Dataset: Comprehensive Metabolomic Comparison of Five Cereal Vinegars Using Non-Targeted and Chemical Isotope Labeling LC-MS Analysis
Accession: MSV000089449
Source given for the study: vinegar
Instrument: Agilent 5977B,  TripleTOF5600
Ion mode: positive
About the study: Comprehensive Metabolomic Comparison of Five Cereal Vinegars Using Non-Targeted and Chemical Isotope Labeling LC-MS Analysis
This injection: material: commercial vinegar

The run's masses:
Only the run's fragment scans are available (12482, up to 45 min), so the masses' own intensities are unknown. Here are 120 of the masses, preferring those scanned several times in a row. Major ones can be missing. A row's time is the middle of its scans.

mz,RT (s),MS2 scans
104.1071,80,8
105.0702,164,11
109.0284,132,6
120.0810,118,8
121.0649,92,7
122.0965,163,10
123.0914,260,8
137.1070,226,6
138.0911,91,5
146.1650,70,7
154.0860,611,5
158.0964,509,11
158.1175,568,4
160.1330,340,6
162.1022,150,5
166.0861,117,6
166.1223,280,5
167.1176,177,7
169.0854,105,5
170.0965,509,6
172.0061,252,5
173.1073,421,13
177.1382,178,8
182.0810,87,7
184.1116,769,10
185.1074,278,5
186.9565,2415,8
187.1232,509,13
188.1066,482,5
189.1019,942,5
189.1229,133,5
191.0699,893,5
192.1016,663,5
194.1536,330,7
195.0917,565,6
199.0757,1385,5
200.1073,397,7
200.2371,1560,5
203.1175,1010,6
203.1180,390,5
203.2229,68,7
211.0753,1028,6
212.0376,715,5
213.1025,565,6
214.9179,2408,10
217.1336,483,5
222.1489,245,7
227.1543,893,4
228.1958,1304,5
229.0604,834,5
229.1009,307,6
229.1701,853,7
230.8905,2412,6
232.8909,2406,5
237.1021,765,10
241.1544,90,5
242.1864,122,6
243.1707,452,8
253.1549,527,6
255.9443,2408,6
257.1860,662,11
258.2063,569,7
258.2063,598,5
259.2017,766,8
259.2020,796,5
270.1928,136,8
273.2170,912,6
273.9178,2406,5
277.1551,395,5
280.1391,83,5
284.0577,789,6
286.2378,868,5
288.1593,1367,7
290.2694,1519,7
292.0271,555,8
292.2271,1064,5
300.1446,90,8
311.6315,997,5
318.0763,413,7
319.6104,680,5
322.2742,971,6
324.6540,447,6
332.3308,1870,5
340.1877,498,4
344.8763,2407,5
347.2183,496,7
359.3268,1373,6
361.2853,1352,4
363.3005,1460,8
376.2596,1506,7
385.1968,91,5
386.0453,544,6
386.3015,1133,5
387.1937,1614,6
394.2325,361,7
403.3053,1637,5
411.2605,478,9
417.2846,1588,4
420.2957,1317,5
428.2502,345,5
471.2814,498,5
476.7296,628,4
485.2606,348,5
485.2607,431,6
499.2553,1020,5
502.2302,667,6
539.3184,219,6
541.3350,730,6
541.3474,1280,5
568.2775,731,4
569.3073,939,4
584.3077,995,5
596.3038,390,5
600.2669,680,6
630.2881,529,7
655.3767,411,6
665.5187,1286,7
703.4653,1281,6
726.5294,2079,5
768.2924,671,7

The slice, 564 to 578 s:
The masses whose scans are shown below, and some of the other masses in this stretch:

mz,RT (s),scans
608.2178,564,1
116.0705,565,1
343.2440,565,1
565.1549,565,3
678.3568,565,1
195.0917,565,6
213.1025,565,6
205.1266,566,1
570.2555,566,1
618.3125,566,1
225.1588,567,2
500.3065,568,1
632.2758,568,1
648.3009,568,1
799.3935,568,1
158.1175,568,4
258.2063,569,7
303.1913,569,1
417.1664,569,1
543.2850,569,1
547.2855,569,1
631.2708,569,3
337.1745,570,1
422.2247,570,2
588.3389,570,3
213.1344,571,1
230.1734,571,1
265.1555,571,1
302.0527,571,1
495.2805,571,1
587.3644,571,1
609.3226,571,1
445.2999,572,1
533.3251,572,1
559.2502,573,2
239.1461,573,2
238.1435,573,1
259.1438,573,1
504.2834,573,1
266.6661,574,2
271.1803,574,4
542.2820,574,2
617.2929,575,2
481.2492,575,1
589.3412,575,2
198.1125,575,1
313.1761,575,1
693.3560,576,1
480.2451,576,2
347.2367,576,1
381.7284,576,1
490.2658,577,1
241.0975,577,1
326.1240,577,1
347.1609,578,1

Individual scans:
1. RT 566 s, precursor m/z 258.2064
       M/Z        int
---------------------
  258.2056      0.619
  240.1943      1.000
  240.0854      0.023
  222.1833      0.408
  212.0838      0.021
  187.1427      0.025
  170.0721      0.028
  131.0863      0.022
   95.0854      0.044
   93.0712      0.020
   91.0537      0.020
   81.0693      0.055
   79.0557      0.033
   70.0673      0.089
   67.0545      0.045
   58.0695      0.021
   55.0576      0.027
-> Composition C14H28NO3+; not identified further. A better scan would help confirm this.

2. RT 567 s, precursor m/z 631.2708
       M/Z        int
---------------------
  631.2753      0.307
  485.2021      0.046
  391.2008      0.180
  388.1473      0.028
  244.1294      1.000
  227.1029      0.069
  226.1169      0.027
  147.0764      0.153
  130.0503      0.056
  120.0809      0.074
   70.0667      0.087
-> Small ions: 147.0764 C5H11N2O3+, 130.0503 C5H8NO3+, 120.0809 C8H10N+. Formula: undetermined. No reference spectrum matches.

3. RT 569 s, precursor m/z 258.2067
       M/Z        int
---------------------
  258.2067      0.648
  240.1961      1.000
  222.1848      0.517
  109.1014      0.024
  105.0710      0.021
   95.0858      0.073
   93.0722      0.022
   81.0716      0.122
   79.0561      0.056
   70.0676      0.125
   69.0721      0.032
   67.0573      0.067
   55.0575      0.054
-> Likely formula C14H27NO3 ([M+H]+, ion C14H28NO3+). A better scan would help confirm this.
Candidates for C14H27NO3 [M+H]+, with the chance of each: CC1NC(CCCCCCCC(=O)O)CCC1O, p=0.19; none of these, p=0.81
Fragment ions: 95.0858: C7H11+ loss of C7H17NO3; 222.1848: C14H24NO+ loss of 2 H2O; 240.1961: C14H26NO2+ loss of H2O; 258.2067: precursor

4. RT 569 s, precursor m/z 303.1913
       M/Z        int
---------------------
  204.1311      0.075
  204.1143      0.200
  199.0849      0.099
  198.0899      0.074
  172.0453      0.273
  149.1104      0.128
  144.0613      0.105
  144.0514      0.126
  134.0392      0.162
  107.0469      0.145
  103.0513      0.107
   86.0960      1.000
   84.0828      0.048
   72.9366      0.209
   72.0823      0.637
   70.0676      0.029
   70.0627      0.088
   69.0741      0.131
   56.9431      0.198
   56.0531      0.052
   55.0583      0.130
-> Ion formula probably C14H27N2O5+. A better scan would help confirm this.

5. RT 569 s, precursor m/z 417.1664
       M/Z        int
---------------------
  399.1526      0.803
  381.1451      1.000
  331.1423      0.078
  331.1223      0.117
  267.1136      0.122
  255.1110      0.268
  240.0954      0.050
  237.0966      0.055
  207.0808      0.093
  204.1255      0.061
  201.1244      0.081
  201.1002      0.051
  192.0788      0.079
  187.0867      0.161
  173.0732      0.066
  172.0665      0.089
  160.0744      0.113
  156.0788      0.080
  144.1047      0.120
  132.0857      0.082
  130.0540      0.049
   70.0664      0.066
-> Ion formula probably C21H25N2O7+.
Fragment ions: 70.0664: C4H8N+; 187.0867: C11H11N2O+; 201.1244: C9H17N2O3+; 207.0808: C15H11O+; 237.0966: C9H17O7+ loss of C12H8N2; 255.1110: C12H17NO5+•; 267.1136: C16H15N2O2+ loss of C5H10O5; 381.1451: C21H21N2O5+ loss of 2 H2O

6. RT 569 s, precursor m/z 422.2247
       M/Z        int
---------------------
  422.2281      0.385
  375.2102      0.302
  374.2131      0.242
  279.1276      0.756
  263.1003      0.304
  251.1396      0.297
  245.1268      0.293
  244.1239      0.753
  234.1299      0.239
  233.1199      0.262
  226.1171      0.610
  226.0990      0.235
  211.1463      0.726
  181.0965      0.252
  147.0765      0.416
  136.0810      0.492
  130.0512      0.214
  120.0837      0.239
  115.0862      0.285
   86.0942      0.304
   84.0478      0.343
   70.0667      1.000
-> Ion formula probably C19H33N3NaO6+. Another ion of the same compound would help confirm this.
Fragment ions: 115.0862: C5H11N2O+; 130.0512: C5H8NO3+; 147.0765: C5H11N2O3+; 226.0990: C13H12N3O+; 226.1171: C8H17N3NaO3+ loss of C11H16O3; 234.1299: C17H16N+; 263.1003: C11H16N2NaO4+ loss of C8H17NO2; 422.2281: precursor

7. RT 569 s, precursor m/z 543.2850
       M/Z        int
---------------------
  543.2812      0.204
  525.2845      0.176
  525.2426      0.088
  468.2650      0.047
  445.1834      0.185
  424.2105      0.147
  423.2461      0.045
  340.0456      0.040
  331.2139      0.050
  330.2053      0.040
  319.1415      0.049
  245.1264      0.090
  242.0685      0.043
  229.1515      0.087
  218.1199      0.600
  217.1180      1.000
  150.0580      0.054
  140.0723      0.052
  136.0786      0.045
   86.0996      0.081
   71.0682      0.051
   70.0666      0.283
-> Likely formula C24H39N5O9 ([M+H]+, ion C24H40N5O9+). What was isolated is the M+1 isotope of that ion.

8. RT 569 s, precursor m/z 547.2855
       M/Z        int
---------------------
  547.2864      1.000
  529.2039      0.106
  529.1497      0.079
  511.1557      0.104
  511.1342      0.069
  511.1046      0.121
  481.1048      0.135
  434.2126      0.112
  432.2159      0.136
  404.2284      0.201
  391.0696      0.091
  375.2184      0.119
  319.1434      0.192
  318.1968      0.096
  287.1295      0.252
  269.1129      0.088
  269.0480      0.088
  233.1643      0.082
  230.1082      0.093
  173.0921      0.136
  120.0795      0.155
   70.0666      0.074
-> Small ions: 173.0921 C7H13N2O3+. Formula: undetermined. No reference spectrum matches.

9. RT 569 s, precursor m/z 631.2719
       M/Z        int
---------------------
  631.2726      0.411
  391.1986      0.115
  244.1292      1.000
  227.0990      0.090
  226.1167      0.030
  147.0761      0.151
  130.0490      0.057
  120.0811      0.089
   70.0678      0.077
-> Small ions: 147.0761 C5H11N2O3+, 120.0811 C8H10N+. Formula: undetermined. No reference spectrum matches.

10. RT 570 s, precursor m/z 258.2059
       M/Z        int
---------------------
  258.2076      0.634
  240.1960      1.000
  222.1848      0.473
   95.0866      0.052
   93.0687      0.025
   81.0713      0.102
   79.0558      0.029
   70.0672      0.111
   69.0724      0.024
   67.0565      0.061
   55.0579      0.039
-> Likely formula C14H27NO3 ([M+H]+, ion C14H28NO3+).
Candidates for C14H27NO3 [M+H]+, with the chance of each: CC1NC(CCCCCCCC(=O)O)CCC1O, p=0.46; none of these, p=0.54
Fragment ions: 95.0866: C7H11+ loss of C7H17NO3; 222.1848: C14H24NO+ loss of 2 H2O; 240.1960: C14H26NO2+ loss of H2O; 258.2076: precursor

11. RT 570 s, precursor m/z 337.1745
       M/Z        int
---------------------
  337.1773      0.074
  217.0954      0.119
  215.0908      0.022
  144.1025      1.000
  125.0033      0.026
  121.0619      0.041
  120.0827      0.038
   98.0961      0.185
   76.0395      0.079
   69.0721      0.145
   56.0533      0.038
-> Likely formula C17H24N2O5 ([M+H]+, ion C17H25N2O5+).
Candidates for C17H24N2O5 [M+H]+, with the chance of each: CCC(C)C(NCC(=O)O)C(=O)NC(Cc1ccccc1)C(=O)O (in silico), p=0.16; none of these, p=0.84
Fragment ions: 76.0395: C2H6NO2+; 98.0961: C6H12N+; 121.0619: C3H9N2O3+; 144.1025: C7H14NO2+ loss of C10H11NO3; 337.1773: precursor

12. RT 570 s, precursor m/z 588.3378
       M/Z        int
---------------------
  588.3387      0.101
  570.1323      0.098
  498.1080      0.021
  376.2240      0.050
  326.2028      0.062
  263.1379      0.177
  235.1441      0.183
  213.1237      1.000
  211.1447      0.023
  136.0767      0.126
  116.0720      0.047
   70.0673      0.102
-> Likely formula C30H45N5O7 ([M+H]+, ion C30H46N5O7+).
Candidates for C30H45N5O7 [M+H]+, with the chance of each: CCC(C)C(NC(=O)C(NC(=O)C(N)Cc1ccc(O)cc1)C(C)C)C(=O)N1CCCC1C(=O)N1CCCC1C(=O)O (in silico), p=0.14; CC(C)CC(NC(=O)C(NC(=O)C(N)Cc1ccc(O)cc1)C(C)C)C(=O)N1CCCC1C(=O)N1CCCC1C(=O)O (in silico), p=0.07; none of these, p=0.79
Fragment ions: 116.0720: C5H10NO2+; 136.0767: C8H10NO+; 213.1237: C10H17N2O3+; 235.1441: C13H19N2O2+; 326.2028: C11H28N5O6+; 376.2240: C20H30N3O4+; 588.3387: precursor

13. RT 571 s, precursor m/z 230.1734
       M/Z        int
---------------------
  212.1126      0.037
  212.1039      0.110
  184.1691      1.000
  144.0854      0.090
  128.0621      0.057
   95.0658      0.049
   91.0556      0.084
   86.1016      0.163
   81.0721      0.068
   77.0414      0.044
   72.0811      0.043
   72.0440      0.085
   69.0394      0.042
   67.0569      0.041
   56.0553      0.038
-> Mass differences fit CH2O2 to 184.1691. Ranked ion formulas (unconfirmed): C12H24NO3+, score 0.60. If right, neutral C12H23NO3, [M+H]+. Under C12H24NO3+: assigned ions: 184.1691 C11H22NO+, 91.0556 C7H7+, 72.0811 C4H10N+, 72.0440 C3H6NO+. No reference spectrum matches.

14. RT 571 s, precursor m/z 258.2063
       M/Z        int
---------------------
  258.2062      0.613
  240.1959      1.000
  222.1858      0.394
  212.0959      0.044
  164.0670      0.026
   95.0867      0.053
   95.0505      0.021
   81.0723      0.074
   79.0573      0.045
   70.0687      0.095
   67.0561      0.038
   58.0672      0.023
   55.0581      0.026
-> Likely formula C14H27NO3 ([M+H]+, ion C14H28NO3+). A better scan would help confirm this.
Candidates for C14H27NO3 [M+H]+, with the chance of each: CC1NC(CCCCCCCC(=O)O)CCC1O, p=0.19; none of these, p=0.81
Fragment ions: 95.0867: C7H11+ loss of C7H17NO3; 222.1858: C14H24NO+ loss of 2 H2O; 240.1959: C14H26NO2+ loss of H2O; 258.2062: precursor

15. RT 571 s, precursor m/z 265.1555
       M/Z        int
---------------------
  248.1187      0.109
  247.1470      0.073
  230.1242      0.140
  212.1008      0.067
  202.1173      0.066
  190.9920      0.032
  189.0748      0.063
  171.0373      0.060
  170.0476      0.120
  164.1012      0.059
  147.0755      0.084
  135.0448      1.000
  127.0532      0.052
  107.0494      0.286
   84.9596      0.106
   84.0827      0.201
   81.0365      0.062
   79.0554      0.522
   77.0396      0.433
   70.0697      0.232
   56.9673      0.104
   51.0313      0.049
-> Ion formula probably C14H21N2O3+.
Fragment ions: 77.0396: C6H5+ loss of C8H16N2O3; 79.0554: C6H7+ loss of C8H14N2O3; 107.0494: C7H7O+ loss of C7H14N2O2; 135.0448: C8H7O2+ loss of C6H14N2O

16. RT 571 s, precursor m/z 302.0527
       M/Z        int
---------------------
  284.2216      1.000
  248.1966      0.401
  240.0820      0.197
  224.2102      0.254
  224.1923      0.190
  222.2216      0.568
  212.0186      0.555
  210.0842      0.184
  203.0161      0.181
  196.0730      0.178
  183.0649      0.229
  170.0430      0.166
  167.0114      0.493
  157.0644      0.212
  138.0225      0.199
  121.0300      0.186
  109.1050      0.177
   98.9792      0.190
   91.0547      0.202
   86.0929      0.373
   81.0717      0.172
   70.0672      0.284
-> Small ions: 91.0547 C7H7+. Formula: undetermined. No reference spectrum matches.

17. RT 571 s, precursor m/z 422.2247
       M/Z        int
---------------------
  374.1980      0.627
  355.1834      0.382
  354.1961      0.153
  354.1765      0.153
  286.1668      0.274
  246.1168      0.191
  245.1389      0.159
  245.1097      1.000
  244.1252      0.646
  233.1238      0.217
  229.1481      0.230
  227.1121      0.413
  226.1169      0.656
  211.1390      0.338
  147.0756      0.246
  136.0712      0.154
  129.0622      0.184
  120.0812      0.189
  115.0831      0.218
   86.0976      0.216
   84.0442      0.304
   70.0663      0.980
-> Small ions: 120.0812 C8H10N+, 86.0976 C5H12N+, 84.0442 C4H6NO+, 70.0663 C4H8N+. Formula: undetermined. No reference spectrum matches.

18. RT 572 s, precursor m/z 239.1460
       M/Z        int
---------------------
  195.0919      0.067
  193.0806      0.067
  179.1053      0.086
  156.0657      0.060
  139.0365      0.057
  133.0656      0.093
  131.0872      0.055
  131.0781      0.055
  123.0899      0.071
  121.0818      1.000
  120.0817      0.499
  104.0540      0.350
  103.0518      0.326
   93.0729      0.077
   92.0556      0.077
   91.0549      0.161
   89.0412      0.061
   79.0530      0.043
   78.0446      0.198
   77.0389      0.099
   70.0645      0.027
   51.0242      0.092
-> Composition C13H20NO3+; not identified further. What was isolated is the M+1 isotope of that ion.

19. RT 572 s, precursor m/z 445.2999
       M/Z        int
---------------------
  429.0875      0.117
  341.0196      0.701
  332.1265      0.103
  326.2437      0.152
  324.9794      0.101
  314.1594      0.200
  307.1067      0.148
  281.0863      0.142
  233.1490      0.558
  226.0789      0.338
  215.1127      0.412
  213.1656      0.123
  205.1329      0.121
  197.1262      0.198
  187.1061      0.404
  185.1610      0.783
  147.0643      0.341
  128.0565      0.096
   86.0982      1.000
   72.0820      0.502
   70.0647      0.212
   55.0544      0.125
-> Small ions: 72.0820 C4H10N+, 70.0647 C4H8N+, 55.0544 C4H7+. Formula: undetermined. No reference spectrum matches.

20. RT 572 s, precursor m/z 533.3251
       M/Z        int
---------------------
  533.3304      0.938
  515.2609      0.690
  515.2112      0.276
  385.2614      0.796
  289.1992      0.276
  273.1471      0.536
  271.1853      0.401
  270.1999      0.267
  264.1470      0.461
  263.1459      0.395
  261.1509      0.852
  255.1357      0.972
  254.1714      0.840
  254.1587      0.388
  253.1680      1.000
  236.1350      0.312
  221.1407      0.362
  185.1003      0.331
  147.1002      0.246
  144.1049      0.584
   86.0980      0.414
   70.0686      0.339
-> Ranked ion formulas (unconfirmed): C26H49N2O7S+, score 0.11. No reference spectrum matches.

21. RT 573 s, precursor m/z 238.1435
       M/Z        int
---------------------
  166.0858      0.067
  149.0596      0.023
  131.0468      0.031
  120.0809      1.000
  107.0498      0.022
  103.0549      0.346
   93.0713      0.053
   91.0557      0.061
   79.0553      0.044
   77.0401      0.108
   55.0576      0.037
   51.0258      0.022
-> Composition C13H20NO3+; not identified further.
Fragment ions: 79.0553: C6H7+ loss of C7H13NO3; 93.0713: C7H9+ loss of C6H11NO3; 103.0549: C8H7+ loss of C5H13NO3; 120.0809: C8H10N+ loss of C5H10O3; 166.0858: C9H12NO2+ loss of C4H8O

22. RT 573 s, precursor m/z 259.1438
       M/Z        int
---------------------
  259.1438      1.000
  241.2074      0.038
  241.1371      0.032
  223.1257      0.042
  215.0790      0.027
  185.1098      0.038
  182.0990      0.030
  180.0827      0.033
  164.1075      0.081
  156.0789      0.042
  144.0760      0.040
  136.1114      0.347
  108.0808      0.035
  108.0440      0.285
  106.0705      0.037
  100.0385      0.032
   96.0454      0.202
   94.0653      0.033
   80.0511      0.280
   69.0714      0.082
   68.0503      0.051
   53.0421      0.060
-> Small ions: 108.0808 C7H10N+, 96.0454 C5H6NO+, 94.0653 C6H8N+, 68.0503 C4H6N+. Formula: undetermined. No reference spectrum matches.

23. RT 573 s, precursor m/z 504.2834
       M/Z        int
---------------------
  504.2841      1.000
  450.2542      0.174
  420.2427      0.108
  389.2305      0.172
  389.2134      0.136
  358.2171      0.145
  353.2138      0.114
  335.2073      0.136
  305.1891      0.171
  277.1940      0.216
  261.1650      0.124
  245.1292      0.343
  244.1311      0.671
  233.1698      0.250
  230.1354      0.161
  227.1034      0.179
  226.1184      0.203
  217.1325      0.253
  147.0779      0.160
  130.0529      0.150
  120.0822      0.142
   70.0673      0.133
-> Ion formula probably C25H38N5O6+. The call may need more than this one scan.
Fragment ions: 120.0822: C8H10N+; 130.0529: C8H6N2+•; 147.0779: C5H11N2O3+; 226.1184: C10H16N3O3+; 227.1034: C10H15N2O4+; 245.1292: C14H17N2O2+; 261.1650: C20H21+; 277.1940: C21H25+; 335.2073: C17H27N4O3+ loss of C8H11NO3; 389.2134: C24H27N3O2+•; 420.2427: C24H30N5O2+; 450.2542: C25H32N5O3+ loss of 3 H2O; 504.2841: precursor

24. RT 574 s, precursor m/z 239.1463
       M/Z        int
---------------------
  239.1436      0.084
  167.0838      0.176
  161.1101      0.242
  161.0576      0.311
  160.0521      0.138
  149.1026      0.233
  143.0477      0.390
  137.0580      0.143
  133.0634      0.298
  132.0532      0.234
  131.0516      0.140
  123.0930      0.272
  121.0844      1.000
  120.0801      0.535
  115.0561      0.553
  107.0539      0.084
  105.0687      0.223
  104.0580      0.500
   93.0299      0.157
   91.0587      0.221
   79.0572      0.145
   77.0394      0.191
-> Composition C13H20NO3+; not identified further. What was isolated is the M+1 isotope of that ion.

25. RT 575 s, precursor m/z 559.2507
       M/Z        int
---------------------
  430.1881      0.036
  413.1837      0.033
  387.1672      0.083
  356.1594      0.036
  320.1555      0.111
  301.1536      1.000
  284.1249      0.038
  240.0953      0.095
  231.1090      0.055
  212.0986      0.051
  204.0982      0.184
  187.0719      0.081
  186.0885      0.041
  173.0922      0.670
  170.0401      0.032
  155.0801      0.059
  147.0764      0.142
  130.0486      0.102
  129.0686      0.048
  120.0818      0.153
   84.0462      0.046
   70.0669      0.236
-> Likely formula C26H34N6O8 ([M+H]+, ion C26H35N6O8+). A better scan would help confirm this.
Candidates for C26H34N6O8 [M+H]+, with the chance of each: NC(=O)CCC(NC(=O)C1CCC(=O)N1)C(=O)NC(Cc1ccccc1)C(=O)N1CCCC1C(=O)NCC(=O)O (in silico), p=0.16; none of these, p=0.84
Fragment ions: 120.0818: C8H10N+; 147.0764: C5H11N2O3+; 173.0922: C7H13N2O3+; 186.0885: C7H12N3O3+; 204.0982: C7H14N3O4+; 231.1090: C8H15N4O4+; 240.0953: C5H14N5O6+; 320.1555: C11H22N5O6+; 387.1672: C19H23N4O5+ loss of C7H12N2O3

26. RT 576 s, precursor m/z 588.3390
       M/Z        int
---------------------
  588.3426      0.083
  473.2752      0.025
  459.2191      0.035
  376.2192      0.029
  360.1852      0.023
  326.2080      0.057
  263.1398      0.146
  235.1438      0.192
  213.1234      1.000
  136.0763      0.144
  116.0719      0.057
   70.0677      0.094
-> Likely formula C30H45N5O7 ([M+H]+, ion C30H46N5O7+).
Candidates for C30H45N5O7 [M+H]+, with the chance of each: CCC(C)C(NC(=O)C(NC(=O)C(N)Cc1ccc(O)cc1)C(C)C)C(=O)N1CCCC1C(=O)N1CCCC1C(=O)O (in silico), p=0.14; CC(C)CC(NC(=O)C(NC(=O)C(N)Cc1ccc(O)cc1)C(C)C)C(=O)N1CCCC1C(=O)N1CCCC1C(=O)O (in silico), p=0.07; none of these, p=0.79
Fragment ions: 116.0719: C5H10NO2+; 136.0763: C8H10NO+; 213.1234: C10H17N2O3+; 235.1438: C13H19N2O2+; 263.1398: C14H19N2O3+; 326.2080: C16H28N3O4+; 588.3426: precursor

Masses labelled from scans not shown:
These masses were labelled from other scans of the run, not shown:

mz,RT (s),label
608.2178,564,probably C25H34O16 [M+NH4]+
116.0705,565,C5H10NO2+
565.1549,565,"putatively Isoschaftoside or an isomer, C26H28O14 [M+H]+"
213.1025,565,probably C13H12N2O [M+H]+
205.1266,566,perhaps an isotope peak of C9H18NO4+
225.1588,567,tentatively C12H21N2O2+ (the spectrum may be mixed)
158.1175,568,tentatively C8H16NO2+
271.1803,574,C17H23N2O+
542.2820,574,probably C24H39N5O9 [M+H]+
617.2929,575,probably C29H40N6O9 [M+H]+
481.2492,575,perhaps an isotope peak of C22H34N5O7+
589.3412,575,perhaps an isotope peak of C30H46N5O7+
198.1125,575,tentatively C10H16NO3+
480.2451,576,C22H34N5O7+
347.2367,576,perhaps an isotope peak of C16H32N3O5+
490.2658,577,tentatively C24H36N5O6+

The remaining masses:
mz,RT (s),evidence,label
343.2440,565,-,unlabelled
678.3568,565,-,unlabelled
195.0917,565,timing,probably [M+H-H2O]+ of the molecule that gives 213.1025 (C13H12N2O)
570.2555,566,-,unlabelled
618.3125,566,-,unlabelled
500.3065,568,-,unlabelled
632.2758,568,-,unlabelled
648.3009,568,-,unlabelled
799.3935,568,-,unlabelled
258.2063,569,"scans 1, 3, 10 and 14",probably C14H27NO3 [M+H]+
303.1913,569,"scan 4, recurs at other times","tentatively C14H27N2O5+ (perhaps background, or a peak's tail)"
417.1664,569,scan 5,tentatively C21H25N2O7+
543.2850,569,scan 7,perhaps an isotope peak of C24H40N5O9+
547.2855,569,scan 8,unlabelled
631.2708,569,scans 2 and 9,unlabelled
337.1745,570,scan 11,probably C17H24N2O5 [M+H]+
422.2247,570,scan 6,tentatively C19H33N3NaO6+
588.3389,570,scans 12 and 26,probably C30H45N5O7 [M+H]+
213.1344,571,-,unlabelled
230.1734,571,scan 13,unlabelled
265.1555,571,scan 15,tentatively C14H21N2O3+
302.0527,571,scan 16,unlabelled
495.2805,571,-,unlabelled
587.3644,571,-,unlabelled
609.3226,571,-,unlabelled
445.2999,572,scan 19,unlabelled
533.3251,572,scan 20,unlabelled
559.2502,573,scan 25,probably C26H34N6O8 [M+H]+
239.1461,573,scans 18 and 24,perhaps an isotope peak of C13H20NO3+
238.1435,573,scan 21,C13H20NO3+
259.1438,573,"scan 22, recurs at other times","unlabelled (perhaps background, or a peak's tail)"
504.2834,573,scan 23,tentatively C25H38N5O6+
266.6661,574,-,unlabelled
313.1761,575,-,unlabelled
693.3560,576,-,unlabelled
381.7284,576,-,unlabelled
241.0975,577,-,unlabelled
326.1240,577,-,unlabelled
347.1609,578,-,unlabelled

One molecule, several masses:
- At 565 s, 2 masses probably come from one molecule, C13H12N2O: 213.1025 [M+H]+ and 195.0917 [M+H-H2O]+.